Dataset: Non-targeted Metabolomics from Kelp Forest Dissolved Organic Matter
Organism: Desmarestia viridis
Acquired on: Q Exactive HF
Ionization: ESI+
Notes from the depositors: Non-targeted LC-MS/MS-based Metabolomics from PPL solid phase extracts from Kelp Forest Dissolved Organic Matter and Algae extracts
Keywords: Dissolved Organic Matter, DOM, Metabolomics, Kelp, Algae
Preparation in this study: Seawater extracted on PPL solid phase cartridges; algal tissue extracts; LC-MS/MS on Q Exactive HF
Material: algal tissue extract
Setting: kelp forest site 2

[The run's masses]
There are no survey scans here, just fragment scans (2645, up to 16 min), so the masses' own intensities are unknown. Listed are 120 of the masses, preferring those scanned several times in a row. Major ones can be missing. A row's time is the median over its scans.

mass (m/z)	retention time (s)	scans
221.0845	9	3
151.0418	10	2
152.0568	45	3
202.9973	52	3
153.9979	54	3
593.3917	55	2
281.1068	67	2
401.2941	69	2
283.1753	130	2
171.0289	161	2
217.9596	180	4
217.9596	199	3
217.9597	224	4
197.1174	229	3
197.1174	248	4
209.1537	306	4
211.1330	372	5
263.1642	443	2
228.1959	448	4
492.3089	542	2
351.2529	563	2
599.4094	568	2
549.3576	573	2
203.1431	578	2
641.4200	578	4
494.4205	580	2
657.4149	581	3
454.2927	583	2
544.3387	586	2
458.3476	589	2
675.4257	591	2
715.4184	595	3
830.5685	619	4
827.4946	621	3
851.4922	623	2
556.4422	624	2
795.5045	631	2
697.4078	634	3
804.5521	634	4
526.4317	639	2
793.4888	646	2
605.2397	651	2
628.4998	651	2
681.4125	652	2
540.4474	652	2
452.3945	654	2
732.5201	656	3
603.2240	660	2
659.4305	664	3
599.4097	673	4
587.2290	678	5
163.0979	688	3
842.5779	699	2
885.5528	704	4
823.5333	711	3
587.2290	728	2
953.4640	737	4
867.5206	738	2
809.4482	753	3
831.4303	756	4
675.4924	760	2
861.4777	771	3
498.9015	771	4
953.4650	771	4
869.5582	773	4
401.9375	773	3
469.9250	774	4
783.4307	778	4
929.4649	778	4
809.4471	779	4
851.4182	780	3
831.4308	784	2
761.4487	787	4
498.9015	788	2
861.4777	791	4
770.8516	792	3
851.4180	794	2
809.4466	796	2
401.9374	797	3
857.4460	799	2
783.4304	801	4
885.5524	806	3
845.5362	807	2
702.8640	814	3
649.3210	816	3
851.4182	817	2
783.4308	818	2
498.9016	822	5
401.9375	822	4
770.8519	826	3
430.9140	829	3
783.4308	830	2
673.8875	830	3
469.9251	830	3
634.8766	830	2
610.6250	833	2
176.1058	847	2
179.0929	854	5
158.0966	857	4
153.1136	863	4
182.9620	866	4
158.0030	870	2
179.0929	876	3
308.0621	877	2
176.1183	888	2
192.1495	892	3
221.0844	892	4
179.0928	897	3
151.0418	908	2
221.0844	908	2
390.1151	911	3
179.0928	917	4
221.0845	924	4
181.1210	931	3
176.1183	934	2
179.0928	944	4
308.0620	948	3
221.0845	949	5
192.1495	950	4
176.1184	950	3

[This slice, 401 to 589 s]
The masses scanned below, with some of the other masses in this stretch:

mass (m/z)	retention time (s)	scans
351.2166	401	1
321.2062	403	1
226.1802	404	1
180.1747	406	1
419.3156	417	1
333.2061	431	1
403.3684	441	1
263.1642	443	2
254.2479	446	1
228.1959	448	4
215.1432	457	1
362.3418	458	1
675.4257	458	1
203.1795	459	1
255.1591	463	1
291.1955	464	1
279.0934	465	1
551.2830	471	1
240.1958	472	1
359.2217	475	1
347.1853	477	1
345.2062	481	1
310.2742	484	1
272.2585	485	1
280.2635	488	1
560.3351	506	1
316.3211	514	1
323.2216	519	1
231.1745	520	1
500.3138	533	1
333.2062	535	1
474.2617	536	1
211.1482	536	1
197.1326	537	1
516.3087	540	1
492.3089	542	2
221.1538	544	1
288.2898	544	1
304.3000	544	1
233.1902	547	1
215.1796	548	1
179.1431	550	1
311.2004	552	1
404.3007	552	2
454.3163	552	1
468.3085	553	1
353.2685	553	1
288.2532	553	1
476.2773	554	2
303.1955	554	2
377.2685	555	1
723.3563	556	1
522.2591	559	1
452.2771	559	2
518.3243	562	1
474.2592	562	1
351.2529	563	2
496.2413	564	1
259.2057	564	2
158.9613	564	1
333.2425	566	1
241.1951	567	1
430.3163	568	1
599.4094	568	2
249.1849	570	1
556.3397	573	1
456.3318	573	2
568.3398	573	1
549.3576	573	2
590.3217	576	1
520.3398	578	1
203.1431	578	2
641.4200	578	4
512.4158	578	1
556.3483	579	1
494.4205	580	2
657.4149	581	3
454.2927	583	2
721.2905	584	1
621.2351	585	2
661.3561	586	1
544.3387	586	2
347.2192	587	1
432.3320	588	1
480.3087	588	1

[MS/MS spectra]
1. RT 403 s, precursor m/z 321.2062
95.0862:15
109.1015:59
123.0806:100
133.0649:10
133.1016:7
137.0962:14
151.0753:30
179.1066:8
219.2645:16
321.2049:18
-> Assigned product ions: 151.0753 C9H11O2+, 123.0806 C8H11O+, 109.1015 C8H13+, 95.0862 C7H11+. Composition C19H29O4+; not identified further. (p = 0.98)

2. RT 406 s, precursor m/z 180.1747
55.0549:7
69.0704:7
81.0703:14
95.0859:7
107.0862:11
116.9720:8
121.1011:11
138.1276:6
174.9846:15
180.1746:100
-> Losses from the precursor: C3H6 to 138.1276, C3H9N to 121.1011. Peaks explained: 121.1011 C9H13+, 107.0862 C8H11+, 95.0859 C7H11+, 81.0703 C6H9+, 69.0704 C5H9+, 55.0549 C4H7+. Composition C12H22N+; not identified further. May be an in-source fragment. (p = 1.00)

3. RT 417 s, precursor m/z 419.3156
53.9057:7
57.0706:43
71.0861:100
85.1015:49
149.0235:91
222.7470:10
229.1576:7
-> Fragment formulas: 149.0235 C8H5O3+, 85.1015 C6H13+, 71.0861 C5H11+. Composition C26H43O4+; not identified further. (p = 1.00) Class: Benzene and substituted derivatives.

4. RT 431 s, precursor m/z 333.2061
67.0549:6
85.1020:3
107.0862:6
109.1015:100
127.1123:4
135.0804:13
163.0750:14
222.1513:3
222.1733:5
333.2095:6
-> Fragment formulas: 163.0750 C10H11O2+, 109.1015 C8H13+. Composition C20H29O4+; not identified further. (p = 1.00)

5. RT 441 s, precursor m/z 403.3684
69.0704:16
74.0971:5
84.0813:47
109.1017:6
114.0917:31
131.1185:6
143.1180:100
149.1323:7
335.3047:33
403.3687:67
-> Peaks explained: 143.1180 C7H15N2O+, 114.0917 C6H12NO+, 84.0813 C5H10N+. Likely formula C26H46N2O ([M+H]+, ion C26H47N2O+). (p = 0.93) Class: Carboxylic acids and derivatives.

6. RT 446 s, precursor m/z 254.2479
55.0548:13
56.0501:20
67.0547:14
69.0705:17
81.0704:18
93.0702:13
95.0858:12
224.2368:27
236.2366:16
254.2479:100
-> Composition C16H32NO+; not identified further. (p = 1.00)

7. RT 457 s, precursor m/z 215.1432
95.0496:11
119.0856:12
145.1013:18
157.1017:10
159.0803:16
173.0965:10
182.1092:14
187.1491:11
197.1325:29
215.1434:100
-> Peaks explained: 197.1325 C15H17+, 187.1491 C14H19+, 159.0803 C11H11O+, 145.1013 C11H13+, 119.0856 C9H11+, 95.0496 C6H7O+. Composition C15H19O+; not identified further. (p = 1.00) Class: Prenol lipids.

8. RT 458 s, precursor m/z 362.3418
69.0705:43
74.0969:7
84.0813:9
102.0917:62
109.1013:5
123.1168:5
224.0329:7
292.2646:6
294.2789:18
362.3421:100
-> Assigned ions: 102.0917 C5H12NO+, 84.0813 C5H10N+, 69.0705 C5H9+. Likely formula C24H43NO ([M+H]+, ion C24H44NO+). (p = 0.73)

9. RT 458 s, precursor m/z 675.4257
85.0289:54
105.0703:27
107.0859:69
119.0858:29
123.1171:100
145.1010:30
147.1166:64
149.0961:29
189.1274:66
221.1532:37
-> Small ions: 123.1171 C9H15+, 119.0858 C9H11+, 107.0859 C8H11+, 105.0703 C8H9+, 85.0289 C4H5O2+.

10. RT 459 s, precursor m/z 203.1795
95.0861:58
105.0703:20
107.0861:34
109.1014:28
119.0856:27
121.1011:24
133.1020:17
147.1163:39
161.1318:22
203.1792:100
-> Fragments: 109.1014 C8H13+, 107.0861 C8H11+, 95.0861 C7H11+. Composition C15H23+; not identified further. (p = 1.00)

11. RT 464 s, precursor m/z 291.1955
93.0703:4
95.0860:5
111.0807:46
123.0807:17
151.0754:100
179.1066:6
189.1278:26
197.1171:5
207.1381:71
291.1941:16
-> Peaks explained: 207.1381 C13H19O2+, 189.1278 C13H17O+, 179.1066 C11H15O2+, 151.0754 C9H11O2+, 123.0807 C8H11O+, 111.0807 C7H11O+. Composition C18H27O3+; not identified further. (p = 0.97)

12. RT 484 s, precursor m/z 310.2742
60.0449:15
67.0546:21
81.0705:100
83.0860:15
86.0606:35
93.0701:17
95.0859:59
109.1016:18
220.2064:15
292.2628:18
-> Fragment formulas: 109.1016 C8H13+, 95.0859 C7H11+, 93.0701 C7H9+, 86.0606 C4H8NO+, 81.0705 C6H9+, 67.0546 C5H7+. Composition C19H36NO2+; not identified further. (p = 1.00)

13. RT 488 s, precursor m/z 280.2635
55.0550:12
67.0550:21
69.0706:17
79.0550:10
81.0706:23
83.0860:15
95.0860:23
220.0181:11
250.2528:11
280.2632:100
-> Losses from the precursor: CH2O to 250.2528. Fragment formulas: 95.0860 C7H11+, 81.0706 C6H9+, 69.0706 C5H9+, 67.0550 C5H7+. A weak lead: SPB 18:2;O2, C18H35NO2, [M+H-H2O]+. (p = 0.65)

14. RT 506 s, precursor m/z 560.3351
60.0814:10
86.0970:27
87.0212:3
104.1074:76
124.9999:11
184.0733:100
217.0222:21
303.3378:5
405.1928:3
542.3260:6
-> Assigned product ions: 184.0733 C5H15NO4P+, 104.1074 C5H14NO+. Likely formula C28H50NO8P ([M+H]+, ion C28H51NO8P+). (p = 0.97) Class: Glycerophospholipids.

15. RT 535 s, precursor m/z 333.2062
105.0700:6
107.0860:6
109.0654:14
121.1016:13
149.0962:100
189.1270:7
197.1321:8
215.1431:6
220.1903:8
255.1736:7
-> Composition C20H29O4+; not identified further. (p = 1.00)

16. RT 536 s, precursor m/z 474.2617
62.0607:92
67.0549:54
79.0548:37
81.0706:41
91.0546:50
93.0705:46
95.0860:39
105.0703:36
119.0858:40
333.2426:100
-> Assigned product ions: 119.0858 C9H11+, 93.0705 C7H9+, 91.0546 C7H7+, 81.0706 C6H9+, 67.0549 C5H7+, 62.0607 C2H8NO+. LPE 18:4, C23H40NO7P, [M+H]+; lysophosphatidylethanolamine by its class-specific fragments.

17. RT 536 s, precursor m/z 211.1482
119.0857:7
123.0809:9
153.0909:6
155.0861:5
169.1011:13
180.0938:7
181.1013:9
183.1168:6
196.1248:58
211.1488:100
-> Fragment formulas: 181.1013 C14H13+, 169.1011 C13H13+. Composition C16H19+; not identified further. (p = 0.99)

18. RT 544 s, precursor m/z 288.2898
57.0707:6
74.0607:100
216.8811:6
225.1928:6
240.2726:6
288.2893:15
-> Fragment formulas: 74.0607 C3H8NO+, 57.0707 C4H9+. Likely formula C17H37NO2 ([M+H]+, ion C17H38NO2+). (p = 0.78)

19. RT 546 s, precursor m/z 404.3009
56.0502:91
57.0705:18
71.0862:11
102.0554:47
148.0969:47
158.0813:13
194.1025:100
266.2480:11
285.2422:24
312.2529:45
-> Peaks explained: 194.1025 C7H16NO5+, 158.0813 C7H12NO3+, 148.0969 C6H14NO3+, 102.0554 C4H8NO2+, 57.0705 C4H9+, 56.0502 C3H6N+. Likely formula C21H41NO6 ([M+H]+, ion C21H42NO6+). (p = 0.89)

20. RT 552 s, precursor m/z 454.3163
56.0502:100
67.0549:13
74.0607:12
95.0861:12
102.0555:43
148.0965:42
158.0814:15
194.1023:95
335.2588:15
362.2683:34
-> Assigned product ions: 335.2588 C21H35O3+, 194.1023 C7H16NO5+, 158.0814 C7H12NO3+, 148.0965 C6H14NO3+, 102.0555 C4H8NO2+, 56.0502 C3H6N+. Ion formula probably C25H44NO6+. (p = 0.74)

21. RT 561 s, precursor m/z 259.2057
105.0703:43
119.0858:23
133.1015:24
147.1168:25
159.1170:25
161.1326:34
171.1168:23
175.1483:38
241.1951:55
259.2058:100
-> Peaks explained: 241.1951 C18H25+, 105.0703 C8H9+. Composition C18H27O+; not identified further. (p = 1.00) Class: Fatty Acyls.

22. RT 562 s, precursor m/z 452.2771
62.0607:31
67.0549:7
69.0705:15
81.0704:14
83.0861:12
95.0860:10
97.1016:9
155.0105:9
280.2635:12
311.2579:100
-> Peaks explained: 155.0105 C3H8O5P+, 95.0860 C7H11+, 83.0861 C6H11+, 81.0704 C6H9+, 69.0705 C5H9+, 62.0607 C2H8NO+. Level 3: LPE 16:1 | C21H42NO7P | [M+H]+.

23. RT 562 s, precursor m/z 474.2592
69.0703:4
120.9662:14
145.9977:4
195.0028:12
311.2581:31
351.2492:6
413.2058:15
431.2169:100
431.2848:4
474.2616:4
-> Appears at about the same time as scan 22, and the two masses fit one molecule, C21H42NO7P, as [M+H]+ there and [M+Na]+ here. So this ion is probably C21H42NNaO7P+.

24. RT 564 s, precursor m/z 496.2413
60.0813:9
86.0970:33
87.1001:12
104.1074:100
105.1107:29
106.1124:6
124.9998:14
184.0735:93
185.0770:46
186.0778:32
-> Elutes with scan 22, and together they fit one molecule, C21H42NO7P, as [M+H]+ there and [M+2Na-H]+ here. From this scan alone: Small ions: 104.1074 C5H14NO+, 86.0970 C5H12N+, 60.0813 C3H10N+.

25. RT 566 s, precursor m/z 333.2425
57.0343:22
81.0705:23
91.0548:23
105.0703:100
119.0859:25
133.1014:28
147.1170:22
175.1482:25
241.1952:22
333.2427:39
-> Assigned product ions: 175.1482 C13H19+, 133.1014 C10H13+, 119.0859 C9H11+, 105.0703 C8H9+. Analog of *OCC1CO1 with * = one 20:4 acyl chain; mass difference -28.0313, -C2H4. Ion C21H33O3+, neutral C21H32O3. Likely change: C2H4 fewer (chain two carbons shorter). The scaffold is a hypothesis.

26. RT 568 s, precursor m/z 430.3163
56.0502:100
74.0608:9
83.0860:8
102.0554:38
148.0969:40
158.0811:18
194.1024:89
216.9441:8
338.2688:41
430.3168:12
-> Fragment formulas: 194.1024 C7H16NO5+, 158.0811 C7H12NO3+, 148.0969 C6H14NO3+, 102.0554 C4H8NO2+, 74.0608 C3H8NO+, 56.0502 C3H6N+. Ion formula probably C23H44NO6+. (p = 0.89)

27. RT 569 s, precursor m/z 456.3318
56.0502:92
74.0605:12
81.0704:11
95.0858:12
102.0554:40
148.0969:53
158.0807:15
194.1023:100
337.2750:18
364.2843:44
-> Assigned product ions: 194.1023 C7H16NO5+, 56.0502 C3H6N+. Likely formula C25H45NO6 ([M+H]+, ion C25H46NO6+). (p = 0.93)

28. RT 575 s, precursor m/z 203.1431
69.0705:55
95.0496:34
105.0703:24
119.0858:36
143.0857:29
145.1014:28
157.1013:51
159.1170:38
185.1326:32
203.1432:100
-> Fragments: 159.1170 C12H15+, 157.1013 C12H13+, 119.0858 C9H11+, 69.0705 C5H9+. Composition C14H19O+; not identified further. (p = 1.00)

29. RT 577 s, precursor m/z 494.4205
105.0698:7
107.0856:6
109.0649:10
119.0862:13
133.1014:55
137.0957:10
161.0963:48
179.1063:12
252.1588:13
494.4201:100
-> Fragment formulas: 161.0963 C11H13O+, 137.0957 C9H13O+, 133.1014 C10H13+, 119.0862 C9H11+, 109.0649 C7H9O+, 105.0698 C8H9+. Ion formula probably C30H56NO4+. (p = 0.73)

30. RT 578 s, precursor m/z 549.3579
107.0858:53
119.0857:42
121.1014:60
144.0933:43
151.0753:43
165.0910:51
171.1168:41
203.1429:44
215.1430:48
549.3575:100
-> Assigned ions: 165.0910 C10H13O2+, 121.1014 C9H13+, 107.0858 C8H11+. Ion formula probably C35H49O5+. (p = 0.53)

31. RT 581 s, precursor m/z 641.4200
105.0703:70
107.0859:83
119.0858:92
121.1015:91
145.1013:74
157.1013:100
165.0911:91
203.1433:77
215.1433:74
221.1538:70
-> Assigned ions: 157.1013 C12H13+, 119.0858 C9H11+. Composition C42H57O5+; not identified further. (p = 0.95). Class: Prenol lipids.
Ranked candidates for C42H58O6 [M+H-H2O]+:
  Fucoxanthin, CC(=O)OC1CC(C)(C)C(=C=CC(C)=CC=CC(C)=CC=CC=C(C)C=CC=C(C)C(=O)CC23OC2(C)CC(O)CC3(C)C)C(C)(O)C1 (0.23)
  none of these (0.77)

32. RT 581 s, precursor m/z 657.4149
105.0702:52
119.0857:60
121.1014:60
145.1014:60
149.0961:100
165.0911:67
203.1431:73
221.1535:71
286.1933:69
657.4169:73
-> Assigned ions: 221.1535 C14H21O2+, 203.1431 C14H19O+, 149.0961 C10H13O+. Likely formula C42H56O6 ([M+H]+, ion C42H57O6+). (p = 0.81) Class: Prenol lipids.

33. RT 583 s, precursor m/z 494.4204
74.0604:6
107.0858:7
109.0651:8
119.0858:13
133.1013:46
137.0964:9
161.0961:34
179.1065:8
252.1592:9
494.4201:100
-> Fragments: 161.0961 C11H13O+, 137.0964 C9H13O+, 133.1013 C10H13+, 119.0858 C9H11+. Ion formula probably C30H56NO4+. (p = 0.73)

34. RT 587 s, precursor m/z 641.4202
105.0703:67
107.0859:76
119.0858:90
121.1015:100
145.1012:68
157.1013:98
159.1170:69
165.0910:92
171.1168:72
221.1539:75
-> Likely formula C42H56O5 ([M+H]+, ion C42H57O5+). (p = 0.75)

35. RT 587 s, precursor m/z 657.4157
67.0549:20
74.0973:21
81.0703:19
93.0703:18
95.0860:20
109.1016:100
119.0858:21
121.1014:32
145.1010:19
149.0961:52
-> Fragments: 149.0961 C10H13O+, 121.1014 C9H13+, 119.0858 C9H11+, 109.1016 C8H13+. Composition C42H57O6+; not identified further. (p = 0.99). Class: Prenol lipids.
Ranked candidates:
  CC(=O)OC1CC(C)(C)C(=C=CC(=CC=CC(C)=CC=CC=C(C)C=CC=C(C)C(=O)CC23OC2(C)CC(O)CC3(C)C)CO)C(C)(O)C1 as [M+H-H2O]+ (0.23)
  CC(=O)OC1CC(C)(C)C(=C=CC(C)=CC=CC(C)=CC=CC=C(C)C=CC=C(C#CC23OC2(C)CC(O)CC3(C)C)CO)C(C)(O)C1 as [M+H]+ (0.04)
  none of these (0.73)

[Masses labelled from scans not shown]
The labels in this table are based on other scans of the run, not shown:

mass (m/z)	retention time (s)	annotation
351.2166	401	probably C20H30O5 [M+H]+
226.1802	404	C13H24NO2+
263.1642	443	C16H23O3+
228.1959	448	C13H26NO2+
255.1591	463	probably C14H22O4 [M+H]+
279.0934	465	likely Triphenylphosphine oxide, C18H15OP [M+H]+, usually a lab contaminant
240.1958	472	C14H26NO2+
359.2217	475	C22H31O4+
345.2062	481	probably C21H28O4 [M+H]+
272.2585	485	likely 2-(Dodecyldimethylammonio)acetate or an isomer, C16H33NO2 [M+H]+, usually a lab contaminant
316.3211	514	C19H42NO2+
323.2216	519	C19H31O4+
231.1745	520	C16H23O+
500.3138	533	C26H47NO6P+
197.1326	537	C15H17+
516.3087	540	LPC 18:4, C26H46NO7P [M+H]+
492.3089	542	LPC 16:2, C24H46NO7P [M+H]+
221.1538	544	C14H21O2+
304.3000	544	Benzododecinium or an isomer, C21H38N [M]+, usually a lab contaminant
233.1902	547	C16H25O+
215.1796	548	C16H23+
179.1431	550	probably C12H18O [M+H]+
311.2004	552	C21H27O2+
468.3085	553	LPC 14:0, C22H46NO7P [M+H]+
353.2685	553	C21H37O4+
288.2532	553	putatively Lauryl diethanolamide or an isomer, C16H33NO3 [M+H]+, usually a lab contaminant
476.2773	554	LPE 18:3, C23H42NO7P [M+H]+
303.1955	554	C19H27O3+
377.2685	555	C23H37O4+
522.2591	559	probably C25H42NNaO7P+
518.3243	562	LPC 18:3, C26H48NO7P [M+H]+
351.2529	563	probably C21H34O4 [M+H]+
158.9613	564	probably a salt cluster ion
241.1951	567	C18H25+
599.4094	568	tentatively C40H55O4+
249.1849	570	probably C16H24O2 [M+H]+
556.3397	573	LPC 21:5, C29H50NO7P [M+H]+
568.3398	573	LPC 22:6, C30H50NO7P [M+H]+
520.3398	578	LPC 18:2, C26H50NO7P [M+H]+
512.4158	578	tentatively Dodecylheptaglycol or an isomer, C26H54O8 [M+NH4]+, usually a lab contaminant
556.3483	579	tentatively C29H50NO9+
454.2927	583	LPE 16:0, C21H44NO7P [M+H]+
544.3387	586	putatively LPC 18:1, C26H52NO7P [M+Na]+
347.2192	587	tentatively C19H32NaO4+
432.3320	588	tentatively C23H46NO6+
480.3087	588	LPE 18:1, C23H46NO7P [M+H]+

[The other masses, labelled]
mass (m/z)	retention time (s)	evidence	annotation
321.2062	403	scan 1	C19H29O4+
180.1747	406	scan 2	C12H22N+
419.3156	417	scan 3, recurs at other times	C26H43O4+ (perhaps background, or a peak's tail)
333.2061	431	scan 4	C20H29O4+
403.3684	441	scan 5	probably C26H46N2O [M+H]+
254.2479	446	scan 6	C16H32NO+
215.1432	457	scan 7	C15H19O+
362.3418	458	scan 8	probably C24H43NO [M+H]+
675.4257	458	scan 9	unlabelled
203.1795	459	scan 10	C15H23+
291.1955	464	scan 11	C18H27O3+
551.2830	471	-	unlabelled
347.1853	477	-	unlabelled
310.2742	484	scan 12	C19H36NO2+
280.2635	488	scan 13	tentatively SPB 18:2;O2, C18H35NO2 [M+H-H2O]+
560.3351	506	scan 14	probably C28H50NO8P [M+H]+
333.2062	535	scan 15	C20H29O4+
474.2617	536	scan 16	LPE 18:4, C23H40NO7P [M+H]+
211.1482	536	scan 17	C16H19+
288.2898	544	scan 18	probably C17H37NO2 [M+H]+
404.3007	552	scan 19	probably C21H41NO6 [M+H]+
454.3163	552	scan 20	tentatively C25H44NO6+
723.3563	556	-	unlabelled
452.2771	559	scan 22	LPE 16:1, C21H42NO7P [M+H]+
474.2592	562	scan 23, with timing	probably [M+Na]+ of the molecule that gives 452.2771 (LPE 16:1)
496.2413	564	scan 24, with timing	probably [M+2Na-H]+ of the molecule that gives 452.2771 (LPE 16:1)
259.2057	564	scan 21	C18H27O+
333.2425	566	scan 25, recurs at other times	C21H33O3+ (perhaps background, or a peak's tail)
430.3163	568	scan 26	tentatively C23H44NO6+
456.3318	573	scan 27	probably C25H45NO6 [M+H]+
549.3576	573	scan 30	tentatively C35H49O5+
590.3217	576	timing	probably [M+Na]+ of the molecule that gives 568.3398 (LPC 22:6)
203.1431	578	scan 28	C14H19O+
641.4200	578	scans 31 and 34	probably C42H56O5 [M+H]+
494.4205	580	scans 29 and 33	tentatively C30H56NO4+
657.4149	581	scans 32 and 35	probably C42H56O6 [M+H]+
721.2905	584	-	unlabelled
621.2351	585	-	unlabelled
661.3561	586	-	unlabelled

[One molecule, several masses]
- At 559 s, 3 masses probably come from one molecule, LPE 16:1 (C21H42NO7P): 452.2771 [M+H]+, 474.2592 [M+Na]+ and 496.2413 [M+2Na-H]+.
- At 573 s, 2 masses probably come from one molecule, LPC 22:6 (C30H50NO7P): 568.3398 [M+H]+ and 590.3217 [M+Na]+.